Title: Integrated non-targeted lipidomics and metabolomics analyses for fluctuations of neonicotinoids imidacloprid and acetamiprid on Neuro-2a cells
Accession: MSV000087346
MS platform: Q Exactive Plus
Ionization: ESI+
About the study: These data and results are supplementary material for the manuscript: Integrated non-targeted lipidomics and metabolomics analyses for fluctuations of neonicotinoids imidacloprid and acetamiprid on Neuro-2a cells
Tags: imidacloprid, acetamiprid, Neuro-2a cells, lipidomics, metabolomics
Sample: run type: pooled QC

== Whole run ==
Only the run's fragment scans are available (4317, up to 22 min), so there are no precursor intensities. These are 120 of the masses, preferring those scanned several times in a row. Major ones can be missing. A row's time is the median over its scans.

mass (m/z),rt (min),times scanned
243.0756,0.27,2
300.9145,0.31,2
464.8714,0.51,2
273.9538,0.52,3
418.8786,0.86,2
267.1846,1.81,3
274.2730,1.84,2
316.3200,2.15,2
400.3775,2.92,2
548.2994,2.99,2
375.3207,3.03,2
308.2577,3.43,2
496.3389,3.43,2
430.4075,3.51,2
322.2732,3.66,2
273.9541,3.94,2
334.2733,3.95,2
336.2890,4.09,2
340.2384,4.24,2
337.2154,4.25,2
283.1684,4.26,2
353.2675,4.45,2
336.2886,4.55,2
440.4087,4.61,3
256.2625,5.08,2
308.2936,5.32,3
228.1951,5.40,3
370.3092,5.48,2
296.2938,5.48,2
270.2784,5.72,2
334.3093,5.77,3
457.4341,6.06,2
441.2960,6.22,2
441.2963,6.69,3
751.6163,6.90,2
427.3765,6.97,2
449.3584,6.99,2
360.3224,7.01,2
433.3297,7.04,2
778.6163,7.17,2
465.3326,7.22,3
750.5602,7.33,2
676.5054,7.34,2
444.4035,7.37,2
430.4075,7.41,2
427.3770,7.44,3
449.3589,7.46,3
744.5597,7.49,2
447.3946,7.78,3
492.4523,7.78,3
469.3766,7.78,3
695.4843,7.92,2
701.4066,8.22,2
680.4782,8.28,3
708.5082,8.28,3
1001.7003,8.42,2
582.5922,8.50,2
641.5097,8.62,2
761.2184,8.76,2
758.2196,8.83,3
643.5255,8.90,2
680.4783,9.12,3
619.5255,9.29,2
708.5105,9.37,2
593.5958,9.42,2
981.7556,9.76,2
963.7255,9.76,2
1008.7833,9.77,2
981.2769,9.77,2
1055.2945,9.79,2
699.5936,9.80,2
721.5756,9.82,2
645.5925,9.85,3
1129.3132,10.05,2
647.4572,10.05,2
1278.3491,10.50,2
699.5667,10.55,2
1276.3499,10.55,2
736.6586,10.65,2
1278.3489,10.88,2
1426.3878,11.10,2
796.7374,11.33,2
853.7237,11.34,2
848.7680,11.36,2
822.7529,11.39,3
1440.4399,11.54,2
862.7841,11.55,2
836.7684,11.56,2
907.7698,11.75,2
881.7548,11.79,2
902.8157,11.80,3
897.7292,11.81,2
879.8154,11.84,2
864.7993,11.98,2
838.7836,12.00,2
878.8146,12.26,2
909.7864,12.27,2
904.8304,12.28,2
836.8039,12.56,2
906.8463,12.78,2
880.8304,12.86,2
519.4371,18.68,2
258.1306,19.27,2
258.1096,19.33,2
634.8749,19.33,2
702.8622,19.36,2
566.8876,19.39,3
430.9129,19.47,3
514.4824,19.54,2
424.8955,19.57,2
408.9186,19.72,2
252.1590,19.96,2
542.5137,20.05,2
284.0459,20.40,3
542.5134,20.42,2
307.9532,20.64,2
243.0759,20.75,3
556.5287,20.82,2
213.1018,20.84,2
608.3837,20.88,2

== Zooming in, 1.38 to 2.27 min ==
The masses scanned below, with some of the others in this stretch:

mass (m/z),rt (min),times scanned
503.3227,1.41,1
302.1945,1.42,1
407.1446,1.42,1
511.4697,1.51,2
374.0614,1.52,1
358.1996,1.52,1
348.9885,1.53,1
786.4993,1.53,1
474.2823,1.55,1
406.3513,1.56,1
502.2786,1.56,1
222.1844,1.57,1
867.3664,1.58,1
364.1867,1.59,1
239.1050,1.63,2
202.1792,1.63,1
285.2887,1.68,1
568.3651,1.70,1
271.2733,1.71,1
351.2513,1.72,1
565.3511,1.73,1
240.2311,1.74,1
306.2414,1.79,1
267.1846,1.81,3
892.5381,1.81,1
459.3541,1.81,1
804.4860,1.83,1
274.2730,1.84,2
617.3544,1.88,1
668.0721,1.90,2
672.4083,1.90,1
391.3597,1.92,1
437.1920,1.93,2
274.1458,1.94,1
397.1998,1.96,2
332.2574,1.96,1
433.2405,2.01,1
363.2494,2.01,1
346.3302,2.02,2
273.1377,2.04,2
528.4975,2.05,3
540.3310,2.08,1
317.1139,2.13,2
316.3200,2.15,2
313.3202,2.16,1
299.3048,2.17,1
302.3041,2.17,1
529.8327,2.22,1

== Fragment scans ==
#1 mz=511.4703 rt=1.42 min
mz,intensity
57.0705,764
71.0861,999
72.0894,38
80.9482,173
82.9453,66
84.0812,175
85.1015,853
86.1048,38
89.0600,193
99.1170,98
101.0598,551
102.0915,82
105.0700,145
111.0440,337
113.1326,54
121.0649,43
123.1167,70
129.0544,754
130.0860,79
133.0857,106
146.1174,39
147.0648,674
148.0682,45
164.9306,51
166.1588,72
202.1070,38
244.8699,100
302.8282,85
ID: Small ions: 166.1588 C11H20N+, 133.0857 C6H13O3+, 130.0860 C6H12NO2+, 129.0544 C6H9O3+, 113.1326 C8H17+, 111.0440 C6H7O2+, 105.0700 C8H9+, 102.0915 C5H12NO+, 101.0598 C5H9O2+, 99.1170 C7H15+, 89.0600 C4H9O2+, 85.1015 C6H13+, 84.0812 C5H10N+, 71.0861 C5H11+. Commonly read as 89.0600 (polyethylene glycol unit), 84.0812 (lysine or pipecolate immonium), though other structures fit. Formula: undetermined. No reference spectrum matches.

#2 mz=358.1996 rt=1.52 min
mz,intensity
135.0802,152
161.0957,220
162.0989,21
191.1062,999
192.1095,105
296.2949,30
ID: Best structure, with high confidence: Bisphenol A diglycidyl ether, CC(C)(c1ccc(OCC2CO2)cc1)c1ccc(OCC2CO2)cc1 (C21H24O4, [M+NH4]+). (p = 0.90). Likely class: Benzene and substituted derivatives.
Fragment ions:
  m/z 135.0802 C9H11O+
  m/z 161.0957 C11H13O+
  m/z 191.1062 C12H15O2+ (*C(C)(C)c1ccc(OCC2CO2)cc1)
Chance of each structure for C21H24O4 [M+NH4]+:
  Bisphenol A diglycidyl ether, CC(C)(c1ccc(OCC2CO2)cc1)c1ccc(OCC2CO2)cc1: 0.90
  none of these: 0.10

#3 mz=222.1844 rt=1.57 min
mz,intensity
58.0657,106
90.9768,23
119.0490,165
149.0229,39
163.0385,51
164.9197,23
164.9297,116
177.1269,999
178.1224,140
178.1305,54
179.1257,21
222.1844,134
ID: Composition C14H24NO+; not identified further. (p = 0.96).
Fragment ions:
  m/z 58.0657 C3H8N+
  m/z 119.0490 C8H7O+
  m/z 177.1269 C12H17O+ (loss of C2H7N)
  m/z 178.1224 C11H16NO+ (loss of C3H8)
  m/z 222.1844 precursor

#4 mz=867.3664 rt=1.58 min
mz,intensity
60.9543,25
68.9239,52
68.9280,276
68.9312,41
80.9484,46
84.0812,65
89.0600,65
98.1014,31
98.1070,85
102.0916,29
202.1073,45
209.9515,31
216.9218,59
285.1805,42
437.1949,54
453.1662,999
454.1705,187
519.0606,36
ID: Small ions: 89.0600 C4H9O2+, 84.0812 C5H10N+. Formula: undetermined. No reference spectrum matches.

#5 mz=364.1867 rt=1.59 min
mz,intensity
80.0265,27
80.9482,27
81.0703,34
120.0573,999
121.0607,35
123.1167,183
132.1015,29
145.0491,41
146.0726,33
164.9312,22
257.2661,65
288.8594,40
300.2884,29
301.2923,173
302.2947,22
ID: Candidate ion formulas, none certain: C16H31NO6P+ 0.11. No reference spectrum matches.

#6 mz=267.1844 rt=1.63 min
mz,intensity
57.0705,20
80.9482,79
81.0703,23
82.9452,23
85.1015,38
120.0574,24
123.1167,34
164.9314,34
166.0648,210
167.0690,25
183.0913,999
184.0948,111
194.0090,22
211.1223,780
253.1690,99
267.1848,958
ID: Composition C18H23N2+; not identified further. (p = 0.97).
Fragment ions:
  m/z 166.0648 C12H8N+
  m/z 183.0913 C12H11N2+ (loss of C6H12)
  m/z 211.1223 C14H15N2+ (loss of C4H8)
  m/z 253.1690 C17H21N2+ (loss of CH2)
  m/z 267.1848 precursor

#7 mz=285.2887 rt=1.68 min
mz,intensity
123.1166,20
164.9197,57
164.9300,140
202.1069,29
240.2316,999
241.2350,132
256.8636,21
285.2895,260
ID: Mass differences fit C2H7N to 240.2316. Candidate ion formulas, none certain: C17H37N2O+ 0.46. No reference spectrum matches.

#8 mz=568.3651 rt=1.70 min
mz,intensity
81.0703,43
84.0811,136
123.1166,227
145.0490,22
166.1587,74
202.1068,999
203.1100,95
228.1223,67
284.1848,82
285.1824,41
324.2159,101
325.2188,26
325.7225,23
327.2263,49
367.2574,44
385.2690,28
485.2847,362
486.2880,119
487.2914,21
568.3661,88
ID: Likely formula C30H50N2O8 ([M+H]+, ion C30H51N2O8+). The selected precursor is its M+1 isotope peak. (p = 0.82)

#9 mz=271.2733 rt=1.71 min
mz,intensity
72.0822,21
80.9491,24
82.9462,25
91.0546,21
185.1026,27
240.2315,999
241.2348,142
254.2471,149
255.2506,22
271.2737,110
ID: Tentatively N-[3-(methylamino)propyl]dodecanamide, CCCCCCCCCCCC(=O)NCCCNC or a related isomer (C16H34N2O, [M+H]+). (p = 0.64).
Fragment ions:
  m/z 240.2315 C15H30NO+ (loss of CH5N)
  m/z 254.2471 C16H32NO+ (loss of NH3)
  m/z 271.2737 precursor

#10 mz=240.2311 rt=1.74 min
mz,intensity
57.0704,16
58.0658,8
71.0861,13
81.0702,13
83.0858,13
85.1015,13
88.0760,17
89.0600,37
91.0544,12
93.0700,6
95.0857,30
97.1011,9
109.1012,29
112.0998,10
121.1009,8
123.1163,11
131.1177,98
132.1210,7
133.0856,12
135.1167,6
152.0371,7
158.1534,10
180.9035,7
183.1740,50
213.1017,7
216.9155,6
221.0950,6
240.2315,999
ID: Ion formula probably C15H30NO+. This spectrum alone may not be enough to confirm it. (p = 0.84).
Fragment ions:
  m/z 57.0704 C4H9+
  m/z 58.0658 C3H8N+
  m/z 71.0861 C5H11+
  m/z 81.0702 C6H9+
  m/z 83.0858 C6H11+
  m/z 85.1015 C6H13+
  m/z 88.0760 C4H10NO+
  m/z 91.0544 C7H7+
  m/z 93.0700 C7H9+
  m/z 95.0857 C7H11+
  m/z 97.1011 C7H13+
  m/z 109.1012 C8H13+
  m/z 158.1534 C9H20NO+ (loss of C6H10)
  m/z 183.1740 C12H23O+ (loss of C3H7N)
  m/z 240.2315 precursor
Chance of each structure:
  Lauric isopropanolamide, CCCCCCCCCCCC(=O)NCC(C)O as [M+H-H2O]+: 0.10
  N-cyclopropyldodecanamide, CCCCCCCCCCCC(=O)NC1CC1 as [M+H]+: 0.03
  N-(3-hydroxypropyl)dodecanamide, CCCCCCCCCCCC(=O)NCCCO as [M+H-H2O]+: 0.03
  none of these: 0.84

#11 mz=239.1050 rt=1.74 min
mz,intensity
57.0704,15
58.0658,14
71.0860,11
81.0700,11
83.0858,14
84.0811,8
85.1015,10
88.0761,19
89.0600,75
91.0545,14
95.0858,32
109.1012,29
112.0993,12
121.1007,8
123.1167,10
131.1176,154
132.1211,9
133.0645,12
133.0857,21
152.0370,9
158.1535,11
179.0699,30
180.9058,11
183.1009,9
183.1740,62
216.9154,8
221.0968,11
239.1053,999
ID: Tentatively 4-(2-Hydroxyethyl)-1-piperazineethanesulfonic acid, O=S(=O)(O)CCN1CCN(CCO)CC1 (C8H18N2O4S, [M+H]+). (p = 0.68). Likely class: Diazinanes.
Fragment ions:
  m/z 57.0704 C4H9+
  m/z 58.0658 C3H8N+
  m/z 71.0860 C5H11+
  m/z 81.0700 C6H9+
  m/z 83.0858 C6H11+
  m/z 84.0811 C5H10N+
  m/z 85.1015 C6H13+
  m/z 88.0761 C4H10NO+
  m/z 89.0600 C4H9O2+
  m/z 91.0545 C7H7+
  m/z 95.0858 C7H11+
  m/z 109.1012 C8H13+
  m/z 131.1176 C6H15N2O+
  m/z 133.0857 C6H13O3+
  m/z 152.0370 C4H10NO3S+ (loss of C4H9NO)
  m/z 239.1053 precursor
Chance of each structure for C8H18N2O4S [M+H]+:
  4-(2-Hydroxyethyl)-1-piperazineethanesulfonic acid, O=S(=O)(O)CCN1CCN(CCO)CC1: 0.68
  none of these: 0.32

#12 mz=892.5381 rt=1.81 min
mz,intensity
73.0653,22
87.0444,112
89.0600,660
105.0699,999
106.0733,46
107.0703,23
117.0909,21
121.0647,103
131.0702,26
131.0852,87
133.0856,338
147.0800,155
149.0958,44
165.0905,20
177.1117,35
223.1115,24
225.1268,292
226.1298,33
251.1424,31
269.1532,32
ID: Likely formula C48H74O14 ([M+NH4]+, ion C48H78NO14+). (p = 0.95). Likely class: Benzene and substituted derivatives.
Fragment ions:
  m/z 87.0444 C4H7O2+
  m/z 105.0699 C8H9+
  m/z 121.0647 C8H9O+
  m/z 131.0852 C10H11+
  m/z 147.0800 C10H11O+
  m/z 149.0958 C10H13O+
  m/z 225.1268 C16H17O+

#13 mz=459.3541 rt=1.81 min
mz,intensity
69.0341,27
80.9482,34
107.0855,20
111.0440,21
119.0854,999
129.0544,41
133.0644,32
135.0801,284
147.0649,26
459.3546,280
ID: Small ions: 135.0801 C9H11O+, 119.0854 C9H11+. Formula: undetermined. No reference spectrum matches.

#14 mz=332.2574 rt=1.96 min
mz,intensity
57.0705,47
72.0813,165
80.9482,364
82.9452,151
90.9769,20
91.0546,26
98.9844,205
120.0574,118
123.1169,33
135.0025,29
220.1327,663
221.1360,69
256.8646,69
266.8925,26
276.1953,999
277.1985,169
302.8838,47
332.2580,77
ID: Likely formula C21H33NO2 ([M+H]+, ion C21H34NO2+). (p = 0.90).
Fragment ions:
  m/z 57.0705 C4H9+
  m/z 72.0813 C4H10N+
  m/z 120.0574 C8H8O+•
  m/z 220.1327 C13H18NO2+
  m/z 276.1953 C17H26NO2+ (loss of C4H8)
  m/z 332.2580 precursor
Chance of each structure for C21H33NO2 [M+H]+:
  CC(C)(C)c1cc(CCC(=O)N2CCCC2)cc(C(C)(C)C)c1O: 0.46
  CCC1COC(CCc2cc(C(C)(C)C)c(O)c(C(C)(C)C)c2)=N1: 0.03
  none of these: 0.51

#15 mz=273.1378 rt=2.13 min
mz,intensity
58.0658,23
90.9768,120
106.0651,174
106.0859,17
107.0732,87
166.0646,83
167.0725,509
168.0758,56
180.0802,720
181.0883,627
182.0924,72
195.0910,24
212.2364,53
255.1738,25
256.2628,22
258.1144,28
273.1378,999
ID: Ion formula probably C19H17N2+. (p = 0.66).
Fragment ions:
  m/z 106.0651 C7H8N+
  m/z 107.0732 C7H9N+•
  m/z 166.0646 C12H8N+
  m/z 167.0725 C12H9N+•
  m/z 180.0802 C13H10N+ (loss of C6H7N)
  m/z 181.0883 C13H11N+•
  m/z 273.1378 precursor
Chance of each structure for C19H16N2 [M+H]+:
  N-methyl-N-phenylcarbazol-9-amine, CN(c1ccccc1)n1c2ccccc2c2ccccc21: 0.44
  none of these: 0.56

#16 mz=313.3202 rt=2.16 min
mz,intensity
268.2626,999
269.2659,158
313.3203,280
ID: [M+H]+ of C19H40N2O; probably N-[3-(dimethylamino)propyl]tetradecanamide, CCCCCCCCCCCCCC(=O)NCCCN(C)C or a near isomer. (p = 0.81). Likely class: Fatty Acyls.
Fragment ions:
  m/z 268.2626 C17H34NO+ (loss of C2H7N)
  m/z 313.3203 precursor

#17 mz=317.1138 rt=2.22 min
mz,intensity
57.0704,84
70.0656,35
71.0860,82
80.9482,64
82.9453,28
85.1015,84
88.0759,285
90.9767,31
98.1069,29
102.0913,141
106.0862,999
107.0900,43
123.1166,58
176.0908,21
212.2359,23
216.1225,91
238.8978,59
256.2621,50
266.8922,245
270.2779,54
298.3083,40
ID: Small ions: 106.0862 C4H12NO2+, 102.0913 C5H12NO+, 88.0759 C4H10NO+, 85.1015 C6H13+, 71.0860 C5H11+, 57.0704 C4H9+. Formula: undetermined. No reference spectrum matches.

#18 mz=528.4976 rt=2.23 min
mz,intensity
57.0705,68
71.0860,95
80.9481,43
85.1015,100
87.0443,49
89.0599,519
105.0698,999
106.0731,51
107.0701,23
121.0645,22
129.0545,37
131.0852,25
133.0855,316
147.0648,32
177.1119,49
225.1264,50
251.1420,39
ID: Ion formula probably C32H66NO4+. This ion alone may not settle the call. (p = 0.77).
Fragment ions:
  m/z 57.0705 C4H9+
  m/z 71.0860 C5H11+
  m/z 85.1015 C6H13+
  m/z 87.0443 C4H7O2+
  m/z 105.0698 C8H9+

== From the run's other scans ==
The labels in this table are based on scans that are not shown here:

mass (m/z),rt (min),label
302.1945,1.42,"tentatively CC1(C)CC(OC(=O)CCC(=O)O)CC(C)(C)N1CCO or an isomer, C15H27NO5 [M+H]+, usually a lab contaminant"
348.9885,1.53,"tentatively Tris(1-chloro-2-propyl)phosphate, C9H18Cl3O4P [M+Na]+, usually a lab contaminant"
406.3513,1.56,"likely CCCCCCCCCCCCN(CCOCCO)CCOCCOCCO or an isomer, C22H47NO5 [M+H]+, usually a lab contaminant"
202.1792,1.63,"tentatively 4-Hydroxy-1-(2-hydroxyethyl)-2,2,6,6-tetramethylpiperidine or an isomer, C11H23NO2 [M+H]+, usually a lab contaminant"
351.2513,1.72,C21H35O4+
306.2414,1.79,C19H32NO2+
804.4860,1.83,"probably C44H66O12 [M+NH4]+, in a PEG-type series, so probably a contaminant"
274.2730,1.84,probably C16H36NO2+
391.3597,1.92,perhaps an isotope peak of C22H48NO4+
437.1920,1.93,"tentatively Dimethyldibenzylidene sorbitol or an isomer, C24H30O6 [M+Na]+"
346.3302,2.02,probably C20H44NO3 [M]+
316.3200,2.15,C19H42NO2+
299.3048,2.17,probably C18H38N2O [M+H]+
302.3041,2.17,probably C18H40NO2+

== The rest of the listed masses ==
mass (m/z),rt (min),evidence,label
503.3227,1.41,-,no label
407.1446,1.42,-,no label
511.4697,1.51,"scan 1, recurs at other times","no label (perhaps background, or a peak's tail)"
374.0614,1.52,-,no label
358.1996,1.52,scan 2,"Bisphenol A diglycidyl ether, C21H24O4 [M+NH4]+, usually a lab contaminant"
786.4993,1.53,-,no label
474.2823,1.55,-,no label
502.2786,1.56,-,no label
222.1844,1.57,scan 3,C14H24NO+
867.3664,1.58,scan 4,no label
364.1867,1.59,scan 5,no label
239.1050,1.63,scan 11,"tentatively 4-(2-Hydroxyethyl)-1-piperazineethanesulfonic acid, C8H18N2O4S [M+H]+, usually a lab contaminant"
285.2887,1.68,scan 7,no label
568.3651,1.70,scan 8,perhaps an isotope peak of C30H51N2O8+
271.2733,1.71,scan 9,"tentatively N-[3-(methylamino)propyl]dodecanamide or an isomer, C16H34N2O [M+H]+, usually a lab contaminant"
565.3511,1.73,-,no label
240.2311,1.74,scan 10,tentatively C15H30NO+
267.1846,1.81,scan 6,C18H23N2+
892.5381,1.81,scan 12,"probably C48H74O14 [M+NH4]+, in a PEG-type series, so probably a contaminant"
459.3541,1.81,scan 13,no label
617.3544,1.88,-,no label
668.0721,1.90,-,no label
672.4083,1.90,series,"probably a PEG-type polymer or detergent, one of a series with steps of C2H4O"
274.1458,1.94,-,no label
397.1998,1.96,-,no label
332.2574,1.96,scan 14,probably C21H33NO2 [M+H]+
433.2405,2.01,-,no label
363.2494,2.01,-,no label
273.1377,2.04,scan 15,tentatively C19H17N2+
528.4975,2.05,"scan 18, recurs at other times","tentatively C32H66NO4+ (perhaps background, or a peak's tail)"
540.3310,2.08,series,"probably a PEG-type polymer or detergent, one of a series with steps of C2H4O"
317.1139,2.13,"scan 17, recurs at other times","no label (perhaps background, or a peak's tail)"
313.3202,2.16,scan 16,"likely N-[3-(dimethylamino)propyl]tetradecanamide or an isomer, C19H40N2O [M+H]+, usually a lab contaminant"
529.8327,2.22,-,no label